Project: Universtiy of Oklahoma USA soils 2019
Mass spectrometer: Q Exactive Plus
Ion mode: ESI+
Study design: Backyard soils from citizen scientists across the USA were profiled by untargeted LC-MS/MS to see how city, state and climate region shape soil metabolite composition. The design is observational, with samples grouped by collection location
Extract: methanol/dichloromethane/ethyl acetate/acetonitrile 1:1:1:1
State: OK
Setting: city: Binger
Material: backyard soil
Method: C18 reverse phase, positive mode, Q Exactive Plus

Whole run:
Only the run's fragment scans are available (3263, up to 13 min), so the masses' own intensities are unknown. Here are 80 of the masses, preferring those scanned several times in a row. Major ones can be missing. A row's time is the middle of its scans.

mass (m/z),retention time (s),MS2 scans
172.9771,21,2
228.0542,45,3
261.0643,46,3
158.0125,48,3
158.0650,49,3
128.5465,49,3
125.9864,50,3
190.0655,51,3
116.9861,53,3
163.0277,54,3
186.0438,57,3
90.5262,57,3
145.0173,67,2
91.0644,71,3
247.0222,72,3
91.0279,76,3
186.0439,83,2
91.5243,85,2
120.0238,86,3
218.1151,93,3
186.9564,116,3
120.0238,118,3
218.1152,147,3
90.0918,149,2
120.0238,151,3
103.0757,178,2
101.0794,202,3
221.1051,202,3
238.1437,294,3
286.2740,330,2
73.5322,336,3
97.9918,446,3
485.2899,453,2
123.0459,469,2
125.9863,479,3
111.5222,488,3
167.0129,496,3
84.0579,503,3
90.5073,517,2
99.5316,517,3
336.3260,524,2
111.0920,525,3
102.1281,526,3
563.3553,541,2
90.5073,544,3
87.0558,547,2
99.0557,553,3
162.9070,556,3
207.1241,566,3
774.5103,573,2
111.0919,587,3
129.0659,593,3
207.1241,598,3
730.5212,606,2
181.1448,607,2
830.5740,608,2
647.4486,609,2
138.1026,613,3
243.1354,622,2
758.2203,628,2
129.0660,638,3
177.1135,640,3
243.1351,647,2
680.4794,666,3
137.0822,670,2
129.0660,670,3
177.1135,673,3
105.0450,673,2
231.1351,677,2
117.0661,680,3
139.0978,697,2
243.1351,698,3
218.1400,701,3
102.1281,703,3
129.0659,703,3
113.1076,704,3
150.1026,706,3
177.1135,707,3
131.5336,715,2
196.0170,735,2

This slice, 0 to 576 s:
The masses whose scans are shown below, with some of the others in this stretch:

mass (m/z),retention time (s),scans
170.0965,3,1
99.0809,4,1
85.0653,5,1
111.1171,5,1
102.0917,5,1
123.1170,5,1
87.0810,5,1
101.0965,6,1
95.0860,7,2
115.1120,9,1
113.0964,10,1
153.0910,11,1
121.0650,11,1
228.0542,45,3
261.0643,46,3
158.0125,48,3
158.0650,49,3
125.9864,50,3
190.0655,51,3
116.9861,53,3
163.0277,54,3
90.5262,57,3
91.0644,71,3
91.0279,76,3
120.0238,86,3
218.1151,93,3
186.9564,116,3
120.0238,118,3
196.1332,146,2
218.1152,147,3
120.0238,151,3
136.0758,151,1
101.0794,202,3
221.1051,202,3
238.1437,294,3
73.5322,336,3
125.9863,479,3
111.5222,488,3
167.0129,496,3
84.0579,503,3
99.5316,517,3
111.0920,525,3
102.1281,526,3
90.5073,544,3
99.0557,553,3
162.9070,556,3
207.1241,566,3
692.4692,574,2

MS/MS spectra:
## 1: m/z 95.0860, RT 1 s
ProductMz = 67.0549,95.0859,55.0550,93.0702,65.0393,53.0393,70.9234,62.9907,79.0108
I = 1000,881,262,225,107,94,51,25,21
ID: Composition C7H11+; not identified further.
Peaks:
53.0393 = C4H5+
55.0550 = C4H7+
65.0393 = C5H5+
67.0549 = C5H7+
95.0859 = precursor

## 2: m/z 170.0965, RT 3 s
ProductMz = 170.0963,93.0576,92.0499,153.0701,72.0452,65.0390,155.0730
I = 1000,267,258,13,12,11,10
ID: Level 2: Diphenylamine | C12H11N | [M+H]+ | c1ccc(Nc2ccccc2)cc1 A positional isomer or stereoisomer could give the same spectrum.
Peaks:
65.0390 = C5H5+
92.0499 = C6H6N+
93.0576 = C6H7N+•
153.0701 = C12H9+
170.0963 = precursor

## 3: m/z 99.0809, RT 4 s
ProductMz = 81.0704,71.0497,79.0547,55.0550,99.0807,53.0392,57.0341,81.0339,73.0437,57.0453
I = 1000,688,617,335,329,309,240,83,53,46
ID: Likely formula C6H10O ([M+H]+, ion C6H11O+).
Chance of each structure for C6H10O [M+H]+:
24% Cyclohexanone, O=C1CCCCC1
8% 3-methylcyclopentanone, CC1CCC(=O)C1
7% 4-hexen-3-one, CC=CC(=O)CC
61% other
Peaks:
53.0392 = C4H5+
55.0550 = C4H7+
57.0341 = C3H5O+
71.0497 = C4H7O+
81.0704 = C6H9+
99.0807 = precursor

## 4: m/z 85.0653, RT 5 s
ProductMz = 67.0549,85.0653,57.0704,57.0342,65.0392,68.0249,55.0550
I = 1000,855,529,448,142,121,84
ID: Likely formula C5H8O ([M+H]+, ion C5H9O+).
Chance of each structure for C5H8O [M+H]+:
32% 2-Pentenal, CCC=CC=O
8% 2-methylbicyclo[1.1.0]butan-1-ol, CC1C2CC12O
7% Ethyl vinyl ketone, C=CC(=O)CC
6% pent-3-en-2-one, CC=CC(C)=O
6% 3-Methyl-2-butenal, CC(C)=CC=O
41% other
Peaks:
55.0550 = C4H7+
57.0342 = C3H5O+
57.0704 = C4H9+
67.0549 = C5H7+
85.0653 = precursor

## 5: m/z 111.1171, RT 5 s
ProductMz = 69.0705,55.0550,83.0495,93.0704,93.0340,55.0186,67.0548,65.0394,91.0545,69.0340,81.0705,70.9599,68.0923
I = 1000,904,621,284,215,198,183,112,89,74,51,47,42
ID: Composition C8H15+; not identified further.
Peaks:
55.0550 = C4H7+
67.0548 = C5H7+
69.0705 = C5H9+
81.0705 = C6H9+

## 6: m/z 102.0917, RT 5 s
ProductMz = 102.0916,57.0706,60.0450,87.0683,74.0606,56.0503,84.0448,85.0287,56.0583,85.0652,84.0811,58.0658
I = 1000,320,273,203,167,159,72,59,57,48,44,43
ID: Composition C5H12NO+; not identified further.
Peaks:
56.0503 = C3H6N+
57.0706 = C4H9+
58.0658 = C3H8N+
60.0450 = C2H6NO+
74.0606 = C3H8NO+
84.0811 = C5H10N+
85.0652 = C5H9O+
102.0916 = precursor

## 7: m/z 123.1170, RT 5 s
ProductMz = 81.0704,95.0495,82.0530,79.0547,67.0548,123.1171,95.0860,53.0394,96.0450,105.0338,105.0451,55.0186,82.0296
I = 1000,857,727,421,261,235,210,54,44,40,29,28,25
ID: Composition C9H15+; not identified further.
Peaks:
53.0394 = C4H5+
67.0548 = C5H7+
79.0547 = C6H7+
81.0704 = C6H9+
95.0860 = C7H11+
123.1171 = precursor

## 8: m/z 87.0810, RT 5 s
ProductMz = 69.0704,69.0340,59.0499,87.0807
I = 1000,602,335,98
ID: Likely formula C5H10O ([M+H]+, ion C5H11O+). Class: Organooxygen compounds.
Chance of each structure for C5H10O [M+H]+:
36% 2-methyl-3-buten-2-ol, C=CC(C)(C)O
8% Cyclopentanol, OC1CCCC1
3% 2-Pentanone, CCCC(C)=O
3% Isovaleraldehyde, CC(C)CC=O
3% 2-methylbutanal, CCC(C)C=O
47% other
Peaks:
59.0499 = C3H7O+
69.0704 = C5H9+
87.0807 = precursor

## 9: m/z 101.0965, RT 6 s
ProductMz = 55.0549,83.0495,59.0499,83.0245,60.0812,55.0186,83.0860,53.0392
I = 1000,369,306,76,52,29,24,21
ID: Likely formula C6H12O ([M+H]+, ion C6H13O+).
Chance of each structure for C6H12O [M+H]+:
27% 3-Hexen-1-ol, CCC=CCCO
7% 1-hexen-3-ol, C=CC(O)CCC
6% Methyl isobutyl ketone, CC(=O)CC(C)C
5% 3-Methyl-1-penten-3-ol, C=CC(C)(O)CC
55% other
Peaks:
55.0549 = C4H7+
59.0499 = C3H7O+

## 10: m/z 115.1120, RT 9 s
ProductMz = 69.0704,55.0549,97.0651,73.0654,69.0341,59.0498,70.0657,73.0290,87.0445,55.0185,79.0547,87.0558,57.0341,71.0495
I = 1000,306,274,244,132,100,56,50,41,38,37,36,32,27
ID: Likely formula C7H14O ([M+H]+, ion C7H15O+).
Peaks:
55.0549 = C4H7+
59.0498 = C3H7O+
69.0704 = C5H9+
73.0654 = C4H9O+

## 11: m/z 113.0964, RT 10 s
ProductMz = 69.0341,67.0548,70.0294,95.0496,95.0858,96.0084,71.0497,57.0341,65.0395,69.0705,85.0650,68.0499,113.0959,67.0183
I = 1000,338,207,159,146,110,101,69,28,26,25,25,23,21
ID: Likely formula C7H12O ([M+H]+, ion C7H13O+).
Chance of each structure for C7H12O [M+H]+:
26% 4-Heptenal, CCC=CCCC=O
4% 1,6-Heptadien-4-ol, C=CCC(O)CC=C
70% other
Peaks:
57.0341 = C3H5O+
67.0548 = C5H7+
69.0341 = C4H5O+
71.0497 = C4H7O+
95.0858 = C7H11+
113.0959 = precursor

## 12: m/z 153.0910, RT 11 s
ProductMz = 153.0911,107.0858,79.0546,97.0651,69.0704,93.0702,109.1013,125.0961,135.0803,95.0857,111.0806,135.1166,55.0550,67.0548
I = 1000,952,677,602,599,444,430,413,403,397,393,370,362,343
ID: Likely formula C9H12O2 ([M+H]+, ion C9H13O2+).
Chance of each structure for C9H12O2 [M+H]+:
7% 2-Propenyl 2,4-hexadienoate, C=CCOC(=O)C=CC=CC
4% [(2Z,4Z)-hepta-2,4,6-trienyl] acetate, C=CC=CC=CCOC(C)=O
89% other
Peaks:
55.0550 = C4H7+
67.0548 = C5H7+
69.0704 = C5H9+
79.0546 = C6H7+
93.0702 = C7H9+
95.0857 = C7H11+
97.0651 = C6H9O+
107.0858 = C8H11+
109.1013 = C8H13+
111.0806 = C7H11O+
125.0961 = C8H13O+
135.0803 = C9H11O+
153.0911 = precursor

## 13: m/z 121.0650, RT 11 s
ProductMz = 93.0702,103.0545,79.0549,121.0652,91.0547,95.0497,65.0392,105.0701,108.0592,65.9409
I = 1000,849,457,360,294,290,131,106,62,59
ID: Composition C8H9O+; not identified further.
Peaks:
65.0392 = C5H5+
79.0549 = C6H7+
91.0547 = C7H7+
93.0702 = C7H9+
95.0497 = C6H7O+
103.0545 = C8H7+
121.0652 = precursor

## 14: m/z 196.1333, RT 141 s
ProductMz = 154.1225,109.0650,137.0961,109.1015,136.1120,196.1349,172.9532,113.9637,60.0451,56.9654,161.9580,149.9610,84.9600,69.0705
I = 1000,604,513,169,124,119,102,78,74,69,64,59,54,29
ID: Composition C11H18NO2+; not identified further.
Peaks:
60.0451 = C2H6NO+
109.0650 = C7H9O+
109.1015 = C8H13+
136.1120 = C9H14N+
137.0961 = C9H13O+
154.1225 = C9H16NO+
196.1349 = precursor

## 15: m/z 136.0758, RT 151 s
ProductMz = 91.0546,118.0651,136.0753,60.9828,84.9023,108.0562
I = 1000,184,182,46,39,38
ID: Composition C8H10NO+; not identified further.
Peaks:
91.0546 = C7H7+
118.0651 = C8H8N+
136.0753 = precursor

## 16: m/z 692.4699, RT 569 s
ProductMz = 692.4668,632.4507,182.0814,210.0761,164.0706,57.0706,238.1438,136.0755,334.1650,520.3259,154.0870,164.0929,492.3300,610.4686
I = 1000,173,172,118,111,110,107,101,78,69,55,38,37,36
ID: Formula candidates: C39H66NO9+ 0.15. Neutral losses: C2H4O2 to 632.4507. Low-mass fragments fit 57.0706 C4H9+.

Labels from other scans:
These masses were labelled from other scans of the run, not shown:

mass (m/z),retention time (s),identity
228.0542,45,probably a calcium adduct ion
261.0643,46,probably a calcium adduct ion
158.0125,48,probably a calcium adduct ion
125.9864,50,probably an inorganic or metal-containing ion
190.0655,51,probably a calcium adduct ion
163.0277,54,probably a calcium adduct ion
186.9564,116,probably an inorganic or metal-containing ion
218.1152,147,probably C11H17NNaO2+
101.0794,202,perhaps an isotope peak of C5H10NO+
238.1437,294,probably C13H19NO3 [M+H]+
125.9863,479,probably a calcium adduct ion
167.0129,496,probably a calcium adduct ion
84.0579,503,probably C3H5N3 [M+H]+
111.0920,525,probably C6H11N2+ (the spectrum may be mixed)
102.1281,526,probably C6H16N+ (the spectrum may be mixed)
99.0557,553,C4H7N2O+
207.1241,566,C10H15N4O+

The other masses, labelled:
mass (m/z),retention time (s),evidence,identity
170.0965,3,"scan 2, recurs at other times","putatively Diphenylamine, C12H11N [M+H]+ (perhaps background, or a peak's tail)"
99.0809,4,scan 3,probably C6H10O [M+H]+
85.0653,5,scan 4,probably C5H8O [M+H]+
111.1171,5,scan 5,C8H15+
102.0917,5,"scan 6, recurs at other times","C5H12NO+ (perhaps background, or a peak's tail)"
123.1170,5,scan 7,C9H15+
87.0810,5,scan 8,probably C5H10O [M+H]+
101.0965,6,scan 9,probably C6H12O [M+H]+
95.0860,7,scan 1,C7H11+
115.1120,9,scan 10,probably C7H14O [M+H]+
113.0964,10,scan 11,probably C7H12O [M+H]+
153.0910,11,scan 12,probably C9H12O2 [M+H]+
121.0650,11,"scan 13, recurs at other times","C8H9O+ (perhaps background, or a peak's tail)"
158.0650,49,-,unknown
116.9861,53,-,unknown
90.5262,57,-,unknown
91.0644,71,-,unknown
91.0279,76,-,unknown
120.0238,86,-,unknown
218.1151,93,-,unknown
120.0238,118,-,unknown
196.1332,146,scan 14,C11H18NO2+
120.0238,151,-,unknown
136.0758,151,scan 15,C8H10NO+
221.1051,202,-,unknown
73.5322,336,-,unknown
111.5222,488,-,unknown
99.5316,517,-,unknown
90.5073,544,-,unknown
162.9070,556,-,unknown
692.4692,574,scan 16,unknown